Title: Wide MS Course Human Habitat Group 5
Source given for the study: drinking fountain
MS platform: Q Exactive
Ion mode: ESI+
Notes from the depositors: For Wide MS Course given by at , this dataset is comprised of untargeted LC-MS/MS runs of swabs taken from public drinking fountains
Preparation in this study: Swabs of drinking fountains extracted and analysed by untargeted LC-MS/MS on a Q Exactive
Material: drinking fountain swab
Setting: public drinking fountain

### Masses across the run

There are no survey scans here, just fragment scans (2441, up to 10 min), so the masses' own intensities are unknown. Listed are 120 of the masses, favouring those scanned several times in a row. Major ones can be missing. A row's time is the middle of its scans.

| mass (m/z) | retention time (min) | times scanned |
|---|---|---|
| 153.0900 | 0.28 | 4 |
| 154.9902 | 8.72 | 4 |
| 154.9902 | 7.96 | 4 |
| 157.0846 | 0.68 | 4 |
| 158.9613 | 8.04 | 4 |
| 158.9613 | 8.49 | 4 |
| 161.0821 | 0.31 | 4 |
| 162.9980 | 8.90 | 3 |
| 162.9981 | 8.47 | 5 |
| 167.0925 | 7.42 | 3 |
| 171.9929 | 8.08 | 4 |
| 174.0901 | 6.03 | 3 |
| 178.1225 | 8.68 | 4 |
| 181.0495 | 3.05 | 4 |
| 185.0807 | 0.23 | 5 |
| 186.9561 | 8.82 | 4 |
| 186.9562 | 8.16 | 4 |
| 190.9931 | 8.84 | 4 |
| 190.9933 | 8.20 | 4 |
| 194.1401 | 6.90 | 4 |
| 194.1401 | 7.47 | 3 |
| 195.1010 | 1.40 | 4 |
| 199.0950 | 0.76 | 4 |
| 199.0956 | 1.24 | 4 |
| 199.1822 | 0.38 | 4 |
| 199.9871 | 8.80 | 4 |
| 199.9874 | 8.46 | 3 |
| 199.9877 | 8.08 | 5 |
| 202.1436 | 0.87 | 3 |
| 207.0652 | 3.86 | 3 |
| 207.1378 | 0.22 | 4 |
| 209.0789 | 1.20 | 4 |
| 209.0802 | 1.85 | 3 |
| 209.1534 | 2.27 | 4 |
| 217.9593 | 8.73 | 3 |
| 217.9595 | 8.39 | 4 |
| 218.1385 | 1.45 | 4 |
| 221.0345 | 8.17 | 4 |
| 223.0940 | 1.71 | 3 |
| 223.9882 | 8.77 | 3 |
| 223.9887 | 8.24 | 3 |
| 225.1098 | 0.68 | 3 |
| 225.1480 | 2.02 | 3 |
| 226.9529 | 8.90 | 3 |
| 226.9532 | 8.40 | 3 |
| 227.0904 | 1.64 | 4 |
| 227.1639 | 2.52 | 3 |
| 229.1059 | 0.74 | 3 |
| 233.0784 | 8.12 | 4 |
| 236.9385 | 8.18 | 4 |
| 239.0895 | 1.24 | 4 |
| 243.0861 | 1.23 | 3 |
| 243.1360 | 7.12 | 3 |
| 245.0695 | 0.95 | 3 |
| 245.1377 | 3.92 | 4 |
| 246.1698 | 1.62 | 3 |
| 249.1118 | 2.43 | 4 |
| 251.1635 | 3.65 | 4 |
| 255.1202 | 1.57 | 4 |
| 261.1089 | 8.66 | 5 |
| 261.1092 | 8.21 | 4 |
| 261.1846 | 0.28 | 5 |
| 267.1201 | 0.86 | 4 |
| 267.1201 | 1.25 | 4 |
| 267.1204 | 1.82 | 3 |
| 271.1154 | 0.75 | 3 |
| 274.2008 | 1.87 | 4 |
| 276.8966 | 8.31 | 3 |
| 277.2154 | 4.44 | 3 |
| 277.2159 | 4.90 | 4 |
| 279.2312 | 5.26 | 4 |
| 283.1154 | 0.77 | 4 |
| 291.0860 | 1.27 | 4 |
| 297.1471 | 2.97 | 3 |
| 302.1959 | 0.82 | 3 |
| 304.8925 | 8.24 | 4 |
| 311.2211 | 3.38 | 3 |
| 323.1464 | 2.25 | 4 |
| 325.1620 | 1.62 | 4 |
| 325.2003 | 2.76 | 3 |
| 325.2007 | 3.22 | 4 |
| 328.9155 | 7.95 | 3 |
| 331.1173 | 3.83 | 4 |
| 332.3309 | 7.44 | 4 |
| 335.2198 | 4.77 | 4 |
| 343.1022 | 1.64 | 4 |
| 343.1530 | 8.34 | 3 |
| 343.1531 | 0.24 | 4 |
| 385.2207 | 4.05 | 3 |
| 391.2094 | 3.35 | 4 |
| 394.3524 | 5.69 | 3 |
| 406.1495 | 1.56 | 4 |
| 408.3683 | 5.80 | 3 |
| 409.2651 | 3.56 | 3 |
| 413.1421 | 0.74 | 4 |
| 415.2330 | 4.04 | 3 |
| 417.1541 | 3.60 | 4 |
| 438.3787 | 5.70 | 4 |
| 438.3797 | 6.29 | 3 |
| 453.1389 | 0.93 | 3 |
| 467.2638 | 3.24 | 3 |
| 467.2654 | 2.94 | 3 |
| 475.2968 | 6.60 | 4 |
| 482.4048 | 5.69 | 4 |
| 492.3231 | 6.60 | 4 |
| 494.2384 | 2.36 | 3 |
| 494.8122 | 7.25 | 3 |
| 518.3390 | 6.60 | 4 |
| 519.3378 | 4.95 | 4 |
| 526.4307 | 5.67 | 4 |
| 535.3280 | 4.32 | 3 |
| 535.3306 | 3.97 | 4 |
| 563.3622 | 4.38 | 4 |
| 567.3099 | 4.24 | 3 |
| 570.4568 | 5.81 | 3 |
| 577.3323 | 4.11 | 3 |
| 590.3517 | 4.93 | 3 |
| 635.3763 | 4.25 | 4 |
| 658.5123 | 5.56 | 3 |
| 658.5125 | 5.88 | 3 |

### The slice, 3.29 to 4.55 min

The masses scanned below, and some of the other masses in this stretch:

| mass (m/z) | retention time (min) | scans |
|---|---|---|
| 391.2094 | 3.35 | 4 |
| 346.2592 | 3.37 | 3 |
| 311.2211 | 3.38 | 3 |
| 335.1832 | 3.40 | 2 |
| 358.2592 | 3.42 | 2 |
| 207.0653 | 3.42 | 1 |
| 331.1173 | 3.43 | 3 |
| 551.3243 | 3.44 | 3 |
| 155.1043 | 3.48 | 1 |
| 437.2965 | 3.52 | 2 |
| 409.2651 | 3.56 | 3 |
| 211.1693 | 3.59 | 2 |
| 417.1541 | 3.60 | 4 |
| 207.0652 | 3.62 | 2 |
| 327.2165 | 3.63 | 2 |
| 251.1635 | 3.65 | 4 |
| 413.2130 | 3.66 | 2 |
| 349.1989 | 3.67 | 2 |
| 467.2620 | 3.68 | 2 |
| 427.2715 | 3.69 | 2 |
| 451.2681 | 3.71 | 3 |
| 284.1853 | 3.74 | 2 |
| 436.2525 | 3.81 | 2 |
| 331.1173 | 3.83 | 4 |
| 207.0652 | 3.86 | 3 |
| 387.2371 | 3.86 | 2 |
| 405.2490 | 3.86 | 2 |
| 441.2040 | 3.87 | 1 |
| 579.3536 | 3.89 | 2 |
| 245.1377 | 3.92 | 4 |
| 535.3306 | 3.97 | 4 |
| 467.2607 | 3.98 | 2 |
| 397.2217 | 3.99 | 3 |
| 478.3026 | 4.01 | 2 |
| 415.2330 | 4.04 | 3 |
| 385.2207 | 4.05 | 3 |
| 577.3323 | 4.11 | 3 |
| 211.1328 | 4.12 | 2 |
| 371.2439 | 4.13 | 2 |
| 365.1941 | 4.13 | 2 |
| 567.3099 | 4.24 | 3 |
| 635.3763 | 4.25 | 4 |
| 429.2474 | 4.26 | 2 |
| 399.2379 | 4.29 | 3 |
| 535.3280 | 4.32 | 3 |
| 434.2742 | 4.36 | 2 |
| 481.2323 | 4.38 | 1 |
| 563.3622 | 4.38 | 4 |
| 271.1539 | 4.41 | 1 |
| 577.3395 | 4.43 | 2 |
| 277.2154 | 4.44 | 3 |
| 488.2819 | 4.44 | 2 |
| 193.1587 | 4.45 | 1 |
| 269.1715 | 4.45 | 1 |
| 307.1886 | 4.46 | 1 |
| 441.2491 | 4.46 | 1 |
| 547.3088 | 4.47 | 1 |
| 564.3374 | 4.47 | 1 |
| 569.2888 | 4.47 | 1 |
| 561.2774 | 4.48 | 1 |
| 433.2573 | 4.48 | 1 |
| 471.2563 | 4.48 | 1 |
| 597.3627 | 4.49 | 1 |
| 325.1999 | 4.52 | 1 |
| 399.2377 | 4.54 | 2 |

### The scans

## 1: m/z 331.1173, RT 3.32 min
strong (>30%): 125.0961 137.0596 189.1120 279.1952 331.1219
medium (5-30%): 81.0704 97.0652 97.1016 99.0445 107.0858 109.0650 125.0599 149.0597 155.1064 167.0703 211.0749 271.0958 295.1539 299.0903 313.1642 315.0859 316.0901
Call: Precursor loses C2H4O2 to 271.0958. Small ions: 125.0599 C7H9O2+, 109.0650 C7H9O+, 107.0858 C8H11+, 97.1016 C7H13+, 97.0652 C6H9O+.

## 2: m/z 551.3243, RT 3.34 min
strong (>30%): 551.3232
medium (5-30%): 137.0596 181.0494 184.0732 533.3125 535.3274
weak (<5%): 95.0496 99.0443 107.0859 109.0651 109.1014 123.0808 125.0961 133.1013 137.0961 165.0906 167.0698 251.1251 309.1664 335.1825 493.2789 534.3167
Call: Small ions: 109.1014 C8H13+, 109.0651 C7H9O+, 107.0859 C8H11+, 99.0443 C5H7O2+, 95.0496 C6H7O+.

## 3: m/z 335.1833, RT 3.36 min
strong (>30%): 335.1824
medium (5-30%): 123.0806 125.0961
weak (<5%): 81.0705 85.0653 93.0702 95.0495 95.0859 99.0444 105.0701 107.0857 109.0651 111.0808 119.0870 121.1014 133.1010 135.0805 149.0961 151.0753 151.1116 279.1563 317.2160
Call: Small ions: 109.0651 C7H9O+, 107.0857 C8H11+, 99.0444 C5H7O2+, 95.0859 C7H11+, 93.0702 C7H9+. Candidate ion formulas, none certain: C19H27O5+, score 0.21; C17H28NaO5+, score 0.10. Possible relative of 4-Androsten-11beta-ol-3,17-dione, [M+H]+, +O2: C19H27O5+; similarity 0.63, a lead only.

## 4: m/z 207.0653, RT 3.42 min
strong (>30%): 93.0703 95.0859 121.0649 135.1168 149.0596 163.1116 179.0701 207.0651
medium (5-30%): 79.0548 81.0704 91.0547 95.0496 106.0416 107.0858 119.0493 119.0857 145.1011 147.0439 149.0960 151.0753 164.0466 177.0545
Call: Assigned ions: 179.0701 C10H11O3+, 149.0596 C9H9O2+, 147.0439 C9H7O2+, 121.0649 C8H9O+, 107.0858 C8H11+, 93.0703 C7H9+. The ion is C11H11O4+. (p = 0.98)

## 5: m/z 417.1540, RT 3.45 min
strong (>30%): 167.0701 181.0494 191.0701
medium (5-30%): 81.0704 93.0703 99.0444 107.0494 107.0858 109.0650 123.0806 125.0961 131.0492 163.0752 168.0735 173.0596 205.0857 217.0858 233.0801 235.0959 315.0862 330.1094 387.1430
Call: The ion is C22H25O8+. (p = 0.96)

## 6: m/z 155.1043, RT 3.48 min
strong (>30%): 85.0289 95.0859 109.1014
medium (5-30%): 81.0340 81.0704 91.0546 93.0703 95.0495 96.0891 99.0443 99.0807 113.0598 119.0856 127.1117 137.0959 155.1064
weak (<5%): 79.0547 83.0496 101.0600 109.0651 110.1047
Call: Fragment formulas: 119.0856 C9H11+, 109.1014 C8H13+, 99.0807 C6H11O+, 95.0859 C7H11+, 93.0703 C7H9+, 85.0289 C4H5O2+. The ion is C9H15O2+. (p = 0.92)

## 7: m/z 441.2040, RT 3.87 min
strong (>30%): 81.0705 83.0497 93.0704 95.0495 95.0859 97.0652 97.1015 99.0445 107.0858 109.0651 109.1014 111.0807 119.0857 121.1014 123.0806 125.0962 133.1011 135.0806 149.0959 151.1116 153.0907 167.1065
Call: Small ions: 109.1014 C8H13+, 107.0858 C8H11+, 99.0445 C5H7O2+, 95.0859 C7H11+, 93.0704 C7H9+. Candidate ion formulas, none certain: C29H29O4+, score 0.17.

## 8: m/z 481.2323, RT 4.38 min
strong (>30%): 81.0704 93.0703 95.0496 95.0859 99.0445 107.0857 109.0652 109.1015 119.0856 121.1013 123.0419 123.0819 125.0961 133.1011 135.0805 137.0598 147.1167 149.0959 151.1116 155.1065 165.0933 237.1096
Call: Small ions: 109.1015 C8H13+, 107.0857 C8H11+, 99.0445 C5H7O2+, 95.0859 C7H11+, 93.0703 C7H9+.

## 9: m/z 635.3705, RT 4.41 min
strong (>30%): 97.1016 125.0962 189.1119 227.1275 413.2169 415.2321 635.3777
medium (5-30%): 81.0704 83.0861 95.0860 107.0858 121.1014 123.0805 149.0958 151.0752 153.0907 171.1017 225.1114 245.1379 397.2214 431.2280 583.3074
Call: Small ions: 107.0858 C8H11+, 97.1016 C7H13+, 95.0860 C7H11+, 83.0861 C6H11+, 81.0704 C6H9+. Candidate ion formulas, none certain: C35H56O8P+, score 0.39.

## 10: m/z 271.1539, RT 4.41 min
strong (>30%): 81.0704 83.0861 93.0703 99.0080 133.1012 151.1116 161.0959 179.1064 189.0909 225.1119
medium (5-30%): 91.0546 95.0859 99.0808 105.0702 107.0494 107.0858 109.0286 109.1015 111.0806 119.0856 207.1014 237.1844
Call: Precursor loses C2H6O to 225.1119, C6H10O5 to 109.1015. A weak lead: FA 12:3;O3 ethyl ester, C14H22O5, [M+H]+. (p = 0.51)

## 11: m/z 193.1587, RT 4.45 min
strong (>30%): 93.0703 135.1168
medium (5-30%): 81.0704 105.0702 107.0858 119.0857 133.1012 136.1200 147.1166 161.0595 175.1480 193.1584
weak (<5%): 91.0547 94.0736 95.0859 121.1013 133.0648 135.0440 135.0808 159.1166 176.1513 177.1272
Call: Precursor loses H2O to 175.1480. Ion C13H21O+, likely [M+H]+ of C13H20O; structure open. (p = 0.79).
Candidates for C13H20O [M+H]+, with the chance of each: Ionone, CC(=O)C=CC1C(C)=CCCC1(C)C: 5%; 1-(3-methyl-6-prop-1-en-2-ylcyclohex-2-en-1-yl)propan-2-one, C=C(C)C1CCC(C)=CC1CC(C)=O: 5%; pseudoionone, CC(=O)C=CC=C(C)CCC=C(C)C: 4%; other: 86%

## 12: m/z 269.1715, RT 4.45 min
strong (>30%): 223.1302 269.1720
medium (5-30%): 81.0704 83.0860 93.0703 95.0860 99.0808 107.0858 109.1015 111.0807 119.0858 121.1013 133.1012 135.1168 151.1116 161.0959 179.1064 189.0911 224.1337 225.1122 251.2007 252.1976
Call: Precursor loses C2H6O to 223.1302. Small ions: 99.0808 C6H11O+, 83.0860 C6H11+.

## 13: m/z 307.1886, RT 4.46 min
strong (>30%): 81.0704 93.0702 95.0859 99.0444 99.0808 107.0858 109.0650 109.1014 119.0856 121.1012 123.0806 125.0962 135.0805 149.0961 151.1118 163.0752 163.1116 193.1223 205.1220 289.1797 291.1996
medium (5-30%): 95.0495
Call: Precursor loses H2O to 289.1797. Small ions: 109.1014 C8H13+, 107.0858 C8H11+, 99.0808 C6H11O+, 95.0859 C7H11+, 93.0702 C7H9+.

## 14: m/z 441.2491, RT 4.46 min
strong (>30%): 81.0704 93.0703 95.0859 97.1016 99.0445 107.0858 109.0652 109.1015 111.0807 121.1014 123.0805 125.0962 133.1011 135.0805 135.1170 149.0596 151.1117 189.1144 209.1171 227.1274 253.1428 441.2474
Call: Peaks explained: 149.0596 C9H9O2+, 107.0858 C8H11+. Best ion formula, uncertain: C23H37O8+. (p = 0.56)

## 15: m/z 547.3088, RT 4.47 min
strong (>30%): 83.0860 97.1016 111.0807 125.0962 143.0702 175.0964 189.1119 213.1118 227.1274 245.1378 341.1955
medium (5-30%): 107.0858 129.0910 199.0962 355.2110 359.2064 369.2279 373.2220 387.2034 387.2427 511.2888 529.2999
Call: Precursor loses H2O to 529.2999, 2 H2O to 511.2888. Fragments: 227.1274 C12H19O4+, 189.1119 C9H17O4+, 83.0860 C6H11+. Best ion formula, uncertain: C27H47O11+.

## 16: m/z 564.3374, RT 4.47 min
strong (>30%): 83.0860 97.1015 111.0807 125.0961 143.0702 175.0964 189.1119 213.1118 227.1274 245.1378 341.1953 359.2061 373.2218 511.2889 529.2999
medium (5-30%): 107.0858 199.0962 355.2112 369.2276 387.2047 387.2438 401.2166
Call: Precursor loses H2O + NH3 to 529.2999. Best ion formula, uncertain: C27H50NO11+.

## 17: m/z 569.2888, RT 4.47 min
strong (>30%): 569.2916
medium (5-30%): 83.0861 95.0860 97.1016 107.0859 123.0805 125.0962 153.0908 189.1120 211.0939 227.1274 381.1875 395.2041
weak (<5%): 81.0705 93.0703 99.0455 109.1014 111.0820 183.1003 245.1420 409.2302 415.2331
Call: Small ions: 107.0859 C8H11+, 97.1016 C7H13+, 95.0860 C7H11+, 93.0703 C7H9+, 83.0861 C6H11+.

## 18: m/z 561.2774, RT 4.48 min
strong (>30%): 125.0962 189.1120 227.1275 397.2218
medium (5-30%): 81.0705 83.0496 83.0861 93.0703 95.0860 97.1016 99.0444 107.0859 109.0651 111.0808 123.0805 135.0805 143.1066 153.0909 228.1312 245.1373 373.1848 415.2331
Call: Small ions: 107.0859 C8H11+, 97.1016 C7H13+, 95.0860 C7H11+, 83.0496 C5H7O+, 81.0705 C6H9+.

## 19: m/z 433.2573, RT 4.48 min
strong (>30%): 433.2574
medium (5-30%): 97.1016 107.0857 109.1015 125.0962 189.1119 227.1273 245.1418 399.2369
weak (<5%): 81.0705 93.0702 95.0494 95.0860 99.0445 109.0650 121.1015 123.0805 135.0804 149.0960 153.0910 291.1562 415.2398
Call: Small ions: 109.1015 C8H13+, 107.0857 C8H11+, 97.1016 C7H13+, 95.0860 C7H11+, 81.0705 C6H9+.

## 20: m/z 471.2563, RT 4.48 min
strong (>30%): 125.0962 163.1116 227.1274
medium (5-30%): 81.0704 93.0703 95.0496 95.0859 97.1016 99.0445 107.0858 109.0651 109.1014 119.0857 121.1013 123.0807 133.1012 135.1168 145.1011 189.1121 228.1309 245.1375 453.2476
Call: Precursor loses H2O to 453.2476. Ion C24H39O9+, likely [M+H]+ of C24H38O9; structure open. (p = 0.82)

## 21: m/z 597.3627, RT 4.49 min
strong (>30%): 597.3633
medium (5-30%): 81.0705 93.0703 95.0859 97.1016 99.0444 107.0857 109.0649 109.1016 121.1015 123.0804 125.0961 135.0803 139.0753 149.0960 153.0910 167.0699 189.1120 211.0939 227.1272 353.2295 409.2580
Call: Best ion formula, uncertain: C32H53O10+. This ion alone may not settle the call. (p = 0.60)

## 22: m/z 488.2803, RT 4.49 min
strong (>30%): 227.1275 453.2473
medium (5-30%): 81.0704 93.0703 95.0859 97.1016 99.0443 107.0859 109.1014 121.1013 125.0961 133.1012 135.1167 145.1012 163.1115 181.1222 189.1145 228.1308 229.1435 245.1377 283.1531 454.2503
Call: Appears at about the same time as scan 20, and together they fit one molecule, C24H38O9, as [M+H]+ there and [M+NH4]+ here. Going by this scan only: Small ions: 135.1167 C10H15+, 109.1014 C8H13+, 107.0859 C8H11+, 95.0859 C7H11+, 93.0703 C7H9+.

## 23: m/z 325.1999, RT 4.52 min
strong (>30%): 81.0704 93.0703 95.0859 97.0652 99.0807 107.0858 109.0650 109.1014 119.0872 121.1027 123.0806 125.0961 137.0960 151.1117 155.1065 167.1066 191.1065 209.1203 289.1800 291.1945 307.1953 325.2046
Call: Precursor loses 2 H2O to 289.1800. A weak lead: FA 18:4;O3, C18H28O5, [M+H]+. (p = 0.51)

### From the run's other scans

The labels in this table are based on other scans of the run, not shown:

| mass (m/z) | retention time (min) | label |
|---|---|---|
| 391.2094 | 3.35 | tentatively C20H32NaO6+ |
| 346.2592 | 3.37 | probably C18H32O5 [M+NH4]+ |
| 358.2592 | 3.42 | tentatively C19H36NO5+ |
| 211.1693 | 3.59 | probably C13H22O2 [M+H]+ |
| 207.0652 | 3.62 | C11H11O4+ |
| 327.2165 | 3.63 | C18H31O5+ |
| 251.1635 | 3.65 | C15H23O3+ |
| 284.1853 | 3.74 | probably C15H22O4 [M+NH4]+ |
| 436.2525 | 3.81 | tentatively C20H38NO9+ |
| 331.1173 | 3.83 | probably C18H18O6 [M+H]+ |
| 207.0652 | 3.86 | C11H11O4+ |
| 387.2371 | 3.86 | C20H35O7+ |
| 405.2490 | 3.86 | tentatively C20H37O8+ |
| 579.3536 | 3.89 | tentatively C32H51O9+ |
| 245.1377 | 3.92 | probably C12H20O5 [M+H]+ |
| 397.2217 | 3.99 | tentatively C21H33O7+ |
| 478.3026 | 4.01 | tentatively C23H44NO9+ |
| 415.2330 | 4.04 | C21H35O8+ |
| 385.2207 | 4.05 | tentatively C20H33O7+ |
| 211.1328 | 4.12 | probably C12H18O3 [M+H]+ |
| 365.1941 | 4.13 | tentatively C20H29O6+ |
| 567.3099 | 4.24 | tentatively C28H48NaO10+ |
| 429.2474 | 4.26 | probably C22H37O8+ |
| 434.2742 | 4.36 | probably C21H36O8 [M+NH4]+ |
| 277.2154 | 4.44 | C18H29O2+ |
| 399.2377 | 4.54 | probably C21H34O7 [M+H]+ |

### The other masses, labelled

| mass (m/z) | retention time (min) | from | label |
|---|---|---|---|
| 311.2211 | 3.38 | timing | probably [M+H-H2O]+ of the molecule that gives 346.2592 (C18H32O5) |
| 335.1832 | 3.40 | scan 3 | not assigned |
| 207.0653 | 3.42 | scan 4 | C11H11O4+ |
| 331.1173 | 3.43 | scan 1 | not assigned |
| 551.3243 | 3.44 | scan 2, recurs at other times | not assigned (perhaps background, or a peak's tail) |
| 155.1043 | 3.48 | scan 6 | C9H15O2+ |
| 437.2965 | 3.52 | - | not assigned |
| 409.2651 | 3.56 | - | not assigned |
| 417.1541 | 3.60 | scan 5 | C22H25O8+ |
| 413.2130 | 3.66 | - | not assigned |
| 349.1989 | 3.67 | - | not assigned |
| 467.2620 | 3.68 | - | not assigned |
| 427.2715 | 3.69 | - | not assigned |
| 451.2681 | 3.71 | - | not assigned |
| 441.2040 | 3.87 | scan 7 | not assigned |
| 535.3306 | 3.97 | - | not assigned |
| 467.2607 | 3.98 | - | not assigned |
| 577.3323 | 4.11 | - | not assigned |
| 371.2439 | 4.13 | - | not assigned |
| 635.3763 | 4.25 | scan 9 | not assigned |
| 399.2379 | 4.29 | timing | probably [M+H-H2O]+ of the molecule that gives 434.2742 (C21H36O8) |
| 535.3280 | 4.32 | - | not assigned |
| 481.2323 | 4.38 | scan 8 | not assigned |
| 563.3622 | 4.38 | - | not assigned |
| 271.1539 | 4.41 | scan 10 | tentatively FA 12:3;O3 ethyl ester, C14H22O5 [M+H]+ |
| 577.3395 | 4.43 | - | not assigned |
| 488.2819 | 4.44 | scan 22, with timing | probably [M+NH4]+ of the molecule that gives 471.2563 (C24H38O9) |
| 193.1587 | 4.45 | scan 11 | probably C13H20O [M+H]+ |
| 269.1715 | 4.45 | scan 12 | not assigned |
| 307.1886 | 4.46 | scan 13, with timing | probably [M+H-H2O]+ of the molecule that gives 325.1999 (tentatively FA 18:4;O3) |
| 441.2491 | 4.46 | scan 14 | tentatively C23H37O8+ |
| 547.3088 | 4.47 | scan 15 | tentatively C27H47O11+ |
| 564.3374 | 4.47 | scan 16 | tentatively C27H50NO11+ |
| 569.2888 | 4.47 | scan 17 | not assigned |
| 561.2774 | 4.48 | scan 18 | not assigned |
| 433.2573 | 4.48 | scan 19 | not assigned |
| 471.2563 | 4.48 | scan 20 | probably C24H38O9 [M+H]+ |
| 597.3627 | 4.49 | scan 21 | tentatively C32H53O10+ |
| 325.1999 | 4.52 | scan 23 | tentatively FA 18:4;O3, C18H28O5 [M+H]+ |

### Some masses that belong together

- At 3.37 min, 2 masses probably come from one molecule, C18H32O5: 346.2592 [M+NH4]+ and 311.2211 [M+H-H2O]+.
- At 4.36 min, 2 masses probably come from one molecule, C21H36O8: 434.2742 [M+NH4]+ and 399.2379 [M+H-H2O]+.
- At 4.48 min, 2 masses probably come from one molecule, C24H38O9: 471.2563 [M+H]+ and 488.2819 [M+NH4]+.
- At 4.52 min, 2 masses probably come from one molecule, tentatively FA 18:4;O3 (C18H28O5): 325.1999 [M+H]+ and 307.1886 [M+H-H2O]+.